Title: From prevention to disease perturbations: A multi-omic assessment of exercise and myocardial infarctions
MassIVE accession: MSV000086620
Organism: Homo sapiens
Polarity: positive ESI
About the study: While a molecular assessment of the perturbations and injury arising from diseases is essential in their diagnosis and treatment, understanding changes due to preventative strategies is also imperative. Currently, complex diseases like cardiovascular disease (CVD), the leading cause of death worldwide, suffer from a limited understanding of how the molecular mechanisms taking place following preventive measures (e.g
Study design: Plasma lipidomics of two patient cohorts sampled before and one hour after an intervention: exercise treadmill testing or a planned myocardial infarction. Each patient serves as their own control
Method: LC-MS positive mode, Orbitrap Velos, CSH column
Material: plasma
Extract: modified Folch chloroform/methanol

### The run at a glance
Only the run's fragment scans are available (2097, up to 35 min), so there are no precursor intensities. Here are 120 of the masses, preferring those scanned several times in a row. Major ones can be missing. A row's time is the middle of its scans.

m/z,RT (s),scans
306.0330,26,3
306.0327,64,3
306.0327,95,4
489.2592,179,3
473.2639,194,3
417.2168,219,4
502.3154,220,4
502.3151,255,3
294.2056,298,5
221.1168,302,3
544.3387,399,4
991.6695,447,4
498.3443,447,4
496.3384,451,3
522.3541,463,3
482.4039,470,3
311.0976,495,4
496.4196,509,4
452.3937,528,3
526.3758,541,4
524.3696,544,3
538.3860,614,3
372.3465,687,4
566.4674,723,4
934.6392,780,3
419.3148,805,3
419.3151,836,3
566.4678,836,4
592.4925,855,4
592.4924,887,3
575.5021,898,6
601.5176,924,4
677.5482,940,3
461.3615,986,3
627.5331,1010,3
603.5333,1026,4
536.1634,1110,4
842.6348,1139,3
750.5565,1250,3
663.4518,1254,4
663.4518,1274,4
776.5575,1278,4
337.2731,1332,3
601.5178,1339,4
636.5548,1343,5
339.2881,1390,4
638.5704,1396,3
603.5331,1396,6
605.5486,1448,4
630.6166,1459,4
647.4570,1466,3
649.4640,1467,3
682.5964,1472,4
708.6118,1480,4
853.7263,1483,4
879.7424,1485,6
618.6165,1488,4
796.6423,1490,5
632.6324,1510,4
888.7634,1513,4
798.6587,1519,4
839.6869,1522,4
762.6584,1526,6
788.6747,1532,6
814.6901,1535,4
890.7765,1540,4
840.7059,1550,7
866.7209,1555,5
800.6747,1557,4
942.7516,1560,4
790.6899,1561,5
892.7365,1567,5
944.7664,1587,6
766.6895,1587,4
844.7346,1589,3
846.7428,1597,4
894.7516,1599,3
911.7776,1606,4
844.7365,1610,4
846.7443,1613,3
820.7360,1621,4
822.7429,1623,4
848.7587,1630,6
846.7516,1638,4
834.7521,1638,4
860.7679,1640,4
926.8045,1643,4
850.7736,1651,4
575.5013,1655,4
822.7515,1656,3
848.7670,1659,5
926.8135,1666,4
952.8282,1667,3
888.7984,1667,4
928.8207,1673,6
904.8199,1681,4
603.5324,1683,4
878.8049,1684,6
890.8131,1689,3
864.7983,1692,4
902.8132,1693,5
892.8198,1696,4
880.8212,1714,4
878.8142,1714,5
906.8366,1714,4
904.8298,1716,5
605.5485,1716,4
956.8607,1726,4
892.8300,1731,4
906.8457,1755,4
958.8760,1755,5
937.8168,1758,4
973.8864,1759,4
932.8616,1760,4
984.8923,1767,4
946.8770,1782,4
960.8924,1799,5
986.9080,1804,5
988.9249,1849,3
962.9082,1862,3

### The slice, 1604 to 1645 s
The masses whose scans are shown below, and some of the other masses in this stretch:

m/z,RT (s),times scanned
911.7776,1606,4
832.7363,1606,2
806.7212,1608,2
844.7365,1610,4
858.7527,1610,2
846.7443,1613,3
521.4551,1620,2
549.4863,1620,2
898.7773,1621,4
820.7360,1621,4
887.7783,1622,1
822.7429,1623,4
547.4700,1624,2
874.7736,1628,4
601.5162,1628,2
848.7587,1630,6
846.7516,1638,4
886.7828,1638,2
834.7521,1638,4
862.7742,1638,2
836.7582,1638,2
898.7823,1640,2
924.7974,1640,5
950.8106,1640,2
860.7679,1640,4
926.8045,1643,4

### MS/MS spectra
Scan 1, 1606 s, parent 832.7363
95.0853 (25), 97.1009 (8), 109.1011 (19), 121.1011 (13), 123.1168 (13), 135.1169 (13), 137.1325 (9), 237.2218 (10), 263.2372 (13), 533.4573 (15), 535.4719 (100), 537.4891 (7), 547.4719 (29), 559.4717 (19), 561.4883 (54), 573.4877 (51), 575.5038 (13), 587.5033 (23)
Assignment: Lipid: TG 49:3 (C52H94O6, [M+NH4]+).
Fragment ions: 95.0853 C7H11+; 97.1009 C7H13+; 109.1011 C8H13+; 121.1011 C9H13+; 123.1168 C9H15+; 135.1169 C10H15+; 137.1325 C10H17+; 237.2218 C16H29O+; 263.2372 C18H31O+; 533.4573 C34H61O4+; 535.4719 C34H63O4+; 537.4891 C34H65O4+; 547.4719 C35H63O4+; 559.4717 C36H63O4+; 561.4883 C36H65O4+; 573.4877 C37H65O4+; 575.5038 C37H67O4+; 587.5033 C38H67O4+

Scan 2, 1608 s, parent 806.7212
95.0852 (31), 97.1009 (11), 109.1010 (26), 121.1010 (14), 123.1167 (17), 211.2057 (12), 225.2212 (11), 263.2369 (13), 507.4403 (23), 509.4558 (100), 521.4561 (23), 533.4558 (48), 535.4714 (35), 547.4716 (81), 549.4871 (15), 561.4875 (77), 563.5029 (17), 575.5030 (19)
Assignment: Lipid: TG 47:2 (C50H92O6, [M+NH4]+).
Fragment ions: 95.0852 C7H11+; 97.1009 C7H13+; 109.1010 C8H13+; 121.1010 C9H13+; 123.1167 C9H15+; 211.2057 C14H27O+; 225.2212 C15H29O+; 263.2369 C18H31O+; 507.4403 C32H59O4+; 509.4558 C32H61O4+; 521.4561 C33H61O4+; 533.4558 C34H61O4+; 535.4714 C34H63O4+; 547.4716 C35H63O4+; 549.4871 C35H65O4+; 561.4875 C36H65O4+; 563.5029 C36H67O4+; 575.5030 C37H67O4+

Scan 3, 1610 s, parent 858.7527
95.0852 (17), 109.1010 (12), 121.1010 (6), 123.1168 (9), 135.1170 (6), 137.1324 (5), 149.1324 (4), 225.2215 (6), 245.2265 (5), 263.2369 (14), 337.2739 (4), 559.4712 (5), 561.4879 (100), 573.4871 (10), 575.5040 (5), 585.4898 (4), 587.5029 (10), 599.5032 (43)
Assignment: Lipid: TG 51:4 (C54H96O6, [M+NH4]+). Sum composition; the individual chains are not resolved.
Fragment ions: 95.0852 C7H11+; 109.1010 C8H13+; 121.1010 C9H13+; 123.1168 C9H15+; 135.1170 C10H15+; 137.1324 C10H17+; 149.1324 C11H17+; 225.2215 C15H29O+; 245.2265 C18H29+; 263.2369 C18H31O+; 337.2739 C21H37O3+; 559.4712 C36H63O4+; 561.4879 C36H65O4+; 573.4871 C37H65O4+; 575.5040 C37H67O4+; 585.4898 C38H65O4+; 587.5029 C38H67O4+; 599.5032 C39H67O4+

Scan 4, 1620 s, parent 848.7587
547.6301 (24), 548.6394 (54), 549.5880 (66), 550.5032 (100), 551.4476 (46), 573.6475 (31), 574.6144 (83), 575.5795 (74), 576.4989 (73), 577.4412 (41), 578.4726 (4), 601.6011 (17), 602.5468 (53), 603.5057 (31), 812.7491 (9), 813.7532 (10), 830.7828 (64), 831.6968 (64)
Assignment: Tentative composition C53H100NO6+. What was isolated is the M+2 isotope of that ion.

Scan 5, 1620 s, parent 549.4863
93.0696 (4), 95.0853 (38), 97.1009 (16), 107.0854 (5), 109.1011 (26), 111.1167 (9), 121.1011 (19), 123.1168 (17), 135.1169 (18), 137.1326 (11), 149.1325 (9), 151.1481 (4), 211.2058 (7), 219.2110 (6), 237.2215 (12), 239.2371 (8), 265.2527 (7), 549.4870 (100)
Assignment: Ion formula C35H65O4+; adduct and structure open. (p = 0.99). Likely class: Glycerolipids.
Fragment ions: 93.0696 C7H9+; 95.0853 C7H11+; 97.1009 C7H13+; 107.0854 C8H11+; 109.1011 C8H13+; 111.1167 C8H15+; 121.1011 C9H13+; 123.1168 C9H15+; 135.1169 C10H15+; 137.1326 C10H17+; 149.1325 C11H17+; 151.1481 C11H19+; 211.2058 C14H27O+; 219.2110 C16H27+; 237.2215 C16H29O+; 239.2371 C16H31O+; 265.2527 C18H33O+; 549.4870 precursor

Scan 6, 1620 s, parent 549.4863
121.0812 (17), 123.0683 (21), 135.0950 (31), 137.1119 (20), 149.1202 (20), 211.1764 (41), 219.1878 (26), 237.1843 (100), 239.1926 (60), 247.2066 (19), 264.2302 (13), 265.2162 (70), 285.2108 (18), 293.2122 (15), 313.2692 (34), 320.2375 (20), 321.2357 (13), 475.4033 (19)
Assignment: Tentative composition C35H65O4+. Much of the strong signal is not assigned to this ion.

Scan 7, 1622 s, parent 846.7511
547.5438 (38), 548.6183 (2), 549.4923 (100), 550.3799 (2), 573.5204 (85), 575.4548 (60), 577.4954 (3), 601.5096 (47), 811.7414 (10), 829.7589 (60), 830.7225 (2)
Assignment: Ion formula C53H100NO6+; adduct and structure open.

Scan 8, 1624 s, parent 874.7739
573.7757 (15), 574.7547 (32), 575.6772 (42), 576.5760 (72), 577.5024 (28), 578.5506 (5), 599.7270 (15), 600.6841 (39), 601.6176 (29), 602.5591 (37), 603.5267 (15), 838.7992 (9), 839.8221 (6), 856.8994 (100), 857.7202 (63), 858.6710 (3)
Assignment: Tentative composition C55H102NO6+. What was isolated is the M+2 isotope of that ion.

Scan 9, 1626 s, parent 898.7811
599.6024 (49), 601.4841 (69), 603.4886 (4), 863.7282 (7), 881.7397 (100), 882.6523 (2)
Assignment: Tentative composition C57H104NO6+. This scan alone may not settle the call.

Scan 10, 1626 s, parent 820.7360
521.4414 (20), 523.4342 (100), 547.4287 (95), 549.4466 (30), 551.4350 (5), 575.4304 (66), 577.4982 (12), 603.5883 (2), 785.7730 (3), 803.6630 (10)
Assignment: Ion formula C51H98NO6+; adduct and structure open. This scan alone may not settle the call. Much of the strong signal is not assigned to this ion.

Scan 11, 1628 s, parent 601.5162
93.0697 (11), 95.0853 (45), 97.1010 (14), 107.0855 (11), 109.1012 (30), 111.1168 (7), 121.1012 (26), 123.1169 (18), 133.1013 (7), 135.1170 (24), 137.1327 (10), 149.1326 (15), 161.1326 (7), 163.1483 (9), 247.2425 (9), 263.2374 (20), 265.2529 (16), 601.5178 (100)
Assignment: C39H69O4+; most likely C39H70O5 as [M+H-H2O]+. No structure assigned. (p = 0.84).
Fragment ions: 93.0697 C7H9+; 95.0853 C7H11+; 97.1010 C7H13+; 107.0855 C8H11+; 109.1012 C8H13+; 111.1168 C8H15+; 121.1012 C9H13+; 123.1169 C9H15+; 133.1013 C10H13+; 135.1170 C10H15+; 137.1327 C10H17+; 149.1326 C11H17+; 161.1326 C12H17+; 163.1483 C12H19+; 247.2425 C18H31+; 263.2374 C18H31O+; 265.2529 C18H33O+; 601.5178 precursor

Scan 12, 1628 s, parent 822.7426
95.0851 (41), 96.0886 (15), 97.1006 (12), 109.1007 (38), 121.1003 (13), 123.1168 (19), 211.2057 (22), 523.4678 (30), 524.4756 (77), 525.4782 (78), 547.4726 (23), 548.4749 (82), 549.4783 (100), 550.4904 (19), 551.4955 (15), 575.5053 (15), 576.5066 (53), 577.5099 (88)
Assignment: Ion formula C51H98NO6+; adduct and structure open. What was isolated is the M+2 isotope of that ion.

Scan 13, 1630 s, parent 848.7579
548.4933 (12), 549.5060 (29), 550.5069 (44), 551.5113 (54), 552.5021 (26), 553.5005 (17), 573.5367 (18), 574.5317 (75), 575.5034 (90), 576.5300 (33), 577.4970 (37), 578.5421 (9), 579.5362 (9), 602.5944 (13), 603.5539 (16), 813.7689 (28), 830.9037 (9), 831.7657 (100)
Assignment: Tentative composition C53H100NO6+. What was isolated is the M+2 isotope of that ion.

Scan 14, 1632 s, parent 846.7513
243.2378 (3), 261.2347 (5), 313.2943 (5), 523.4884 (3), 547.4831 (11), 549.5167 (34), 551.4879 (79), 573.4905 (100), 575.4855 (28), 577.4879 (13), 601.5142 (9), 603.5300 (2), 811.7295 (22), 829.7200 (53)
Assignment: Ion formula C53H100NO6+; adduct and structure open. This scan alone may not settle the call.

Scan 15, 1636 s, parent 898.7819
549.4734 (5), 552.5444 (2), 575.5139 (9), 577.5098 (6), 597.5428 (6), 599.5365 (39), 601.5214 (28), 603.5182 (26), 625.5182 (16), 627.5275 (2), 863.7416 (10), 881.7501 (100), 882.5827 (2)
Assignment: Ion formula C57H104NO6+; adduct and structure open.

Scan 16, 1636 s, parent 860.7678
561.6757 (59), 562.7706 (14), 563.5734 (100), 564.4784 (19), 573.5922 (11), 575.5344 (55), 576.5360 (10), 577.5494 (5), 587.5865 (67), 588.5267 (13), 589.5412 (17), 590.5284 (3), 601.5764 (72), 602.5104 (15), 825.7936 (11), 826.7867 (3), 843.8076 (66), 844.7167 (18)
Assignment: C54H102NO6+; most likely C54H98O6 as [M+NH4]+. No structure assigned.

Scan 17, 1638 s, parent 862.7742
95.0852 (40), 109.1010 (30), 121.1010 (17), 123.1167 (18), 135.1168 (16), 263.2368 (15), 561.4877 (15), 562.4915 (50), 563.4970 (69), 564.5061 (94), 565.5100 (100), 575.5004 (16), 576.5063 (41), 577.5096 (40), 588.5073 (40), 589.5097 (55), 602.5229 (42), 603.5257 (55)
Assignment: Ion formula C54H102NO6+; adduct and structure open. What was isolated is the M+2 isotope of that ion.

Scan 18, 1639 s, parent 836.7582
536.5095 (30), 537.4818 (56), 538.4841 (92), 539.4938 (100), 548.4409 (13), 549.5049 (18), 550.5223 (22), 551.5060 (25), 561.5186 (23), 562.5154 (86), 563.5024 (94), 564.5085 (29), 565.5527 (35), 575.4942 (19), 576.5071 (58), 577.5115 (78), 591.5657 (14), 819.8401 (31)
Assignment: Ion formula C52H100NO6+; adduct and structure open. What was isolated is the M+2 isotope of that ion.

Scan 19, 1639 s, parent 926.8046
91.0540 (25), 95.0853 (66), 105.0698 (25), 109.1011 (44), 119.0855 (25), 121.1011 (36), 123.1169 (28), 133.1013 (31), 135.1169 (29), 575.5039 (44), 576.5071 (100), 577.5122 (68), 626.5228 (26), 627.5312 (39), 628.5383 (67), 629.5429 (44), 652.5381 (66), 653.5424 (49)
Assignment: Ion formula C59H106NO6+; adduct and structure open. (p = 0.95) Likely class: Glycerolipids. What was isolated is the M+2 isotope of that ion.

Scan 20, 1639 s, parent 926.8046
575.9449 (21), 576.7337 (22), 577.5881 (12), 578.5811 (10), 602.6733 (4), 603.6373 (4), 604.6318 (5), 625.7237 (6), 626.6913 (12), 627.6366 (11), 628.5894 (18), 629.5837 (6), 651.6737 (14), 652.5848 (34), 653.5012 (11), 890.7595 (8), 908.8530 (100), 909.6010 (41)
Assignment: Tentative composition C59H106NO6+. What was isolated is the M+2 isotope of that ion.

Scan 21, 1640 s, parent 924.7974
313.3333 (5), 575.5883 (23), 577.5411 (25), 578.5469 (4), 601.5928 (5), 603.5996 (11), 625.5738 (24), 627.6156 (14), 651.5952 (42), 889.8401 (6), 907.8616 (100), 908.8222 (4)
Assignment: Tentative composition C59H106NO6+.

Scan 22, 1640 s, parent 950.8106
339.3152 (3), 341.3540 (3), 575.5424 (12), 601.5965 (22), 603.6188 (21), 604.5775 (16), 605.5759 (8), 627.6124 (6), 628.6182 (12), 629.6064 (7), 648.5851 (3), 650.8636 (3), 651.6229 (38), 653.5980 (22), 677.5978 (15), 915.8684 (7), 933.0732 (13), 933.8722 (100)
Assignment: Tentative composition C61H108NO6+. This scan alone may not settle the call.

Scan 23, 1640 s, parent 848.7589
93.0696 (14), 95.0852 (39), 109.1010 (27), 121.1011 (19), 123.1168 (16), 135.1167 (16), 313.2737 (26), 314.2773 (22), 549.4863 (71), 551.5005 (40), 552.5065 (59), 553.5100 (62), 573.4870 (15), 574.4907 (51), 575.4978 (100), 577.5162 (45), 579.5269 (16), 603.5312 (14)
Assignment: Tentative composition C53H100NO6+. What was isolated is the M+2 isotope of that ion. (p = 0.85)

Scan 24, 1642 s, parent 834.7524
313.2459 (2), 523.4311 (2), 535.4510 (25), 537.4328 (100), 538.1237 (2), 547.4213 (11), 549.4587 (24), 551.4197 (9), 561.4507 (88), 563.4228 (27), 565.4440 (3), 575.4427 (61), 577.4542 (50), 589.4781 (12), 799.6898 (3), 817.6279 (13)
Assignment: Ion formula C52H100NO6+; adduct and structure open. This scan alone may not settle the call. Much of the strong signal is not assigned to this ion.

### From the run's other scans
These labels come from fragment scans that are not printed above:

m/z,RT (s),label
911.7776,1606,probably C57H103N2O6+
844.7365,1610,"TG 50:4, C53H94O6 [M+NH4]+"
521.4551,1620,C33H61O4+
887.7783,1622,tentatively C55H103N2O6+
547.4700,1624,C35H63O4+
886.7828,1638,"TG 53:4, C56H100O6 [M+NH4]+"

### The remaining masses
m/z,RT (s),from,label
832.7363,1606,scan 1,"TG 49:3, C52H94O6 [M+NH4]+"
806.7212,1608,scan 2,"TG 47:2, C50H92O6 [M+NH4]+"
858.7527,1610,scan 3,"TG 51:4, C54H96O6 [M+NH4]+"
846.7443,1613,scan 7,probably C53H100NO6+
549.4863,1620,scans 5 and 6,C35H65O4+
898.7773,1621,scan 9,tentatively C57H104NO6+
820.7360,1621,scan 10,probably C51H98NO6+ (the spectrum may be mixed)
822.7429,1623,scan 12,perhaps an isotope peak of C51H98NO6+
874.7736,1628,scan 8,perhaps an isotope peak of C55H102NO6+
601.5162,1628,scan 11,probably C39H70O5 [M+H-H2O]+
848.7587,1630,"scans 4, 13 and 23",perhaps an isotope peak of C53H100NO6+
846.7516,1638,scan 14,probably C53H100NO6+
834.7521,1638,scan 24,probably C52H100NO6+ (the spectrum may be mixed)
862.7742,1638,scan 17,perhaps an isotope peak of C54H102NO6+
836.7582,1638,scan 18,perhaps an isotope peak of C52H100NO6+
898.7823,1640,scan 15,probably C57H104NO6+
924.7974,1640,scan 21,tentatively C59H106NO6+
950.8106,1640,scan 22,tentatively C61H108NO6+
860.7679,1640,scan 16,probably C54H98O6 [M+NH4]+
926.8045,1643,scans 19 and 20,perhaps an isotope peak of C59H106NO6+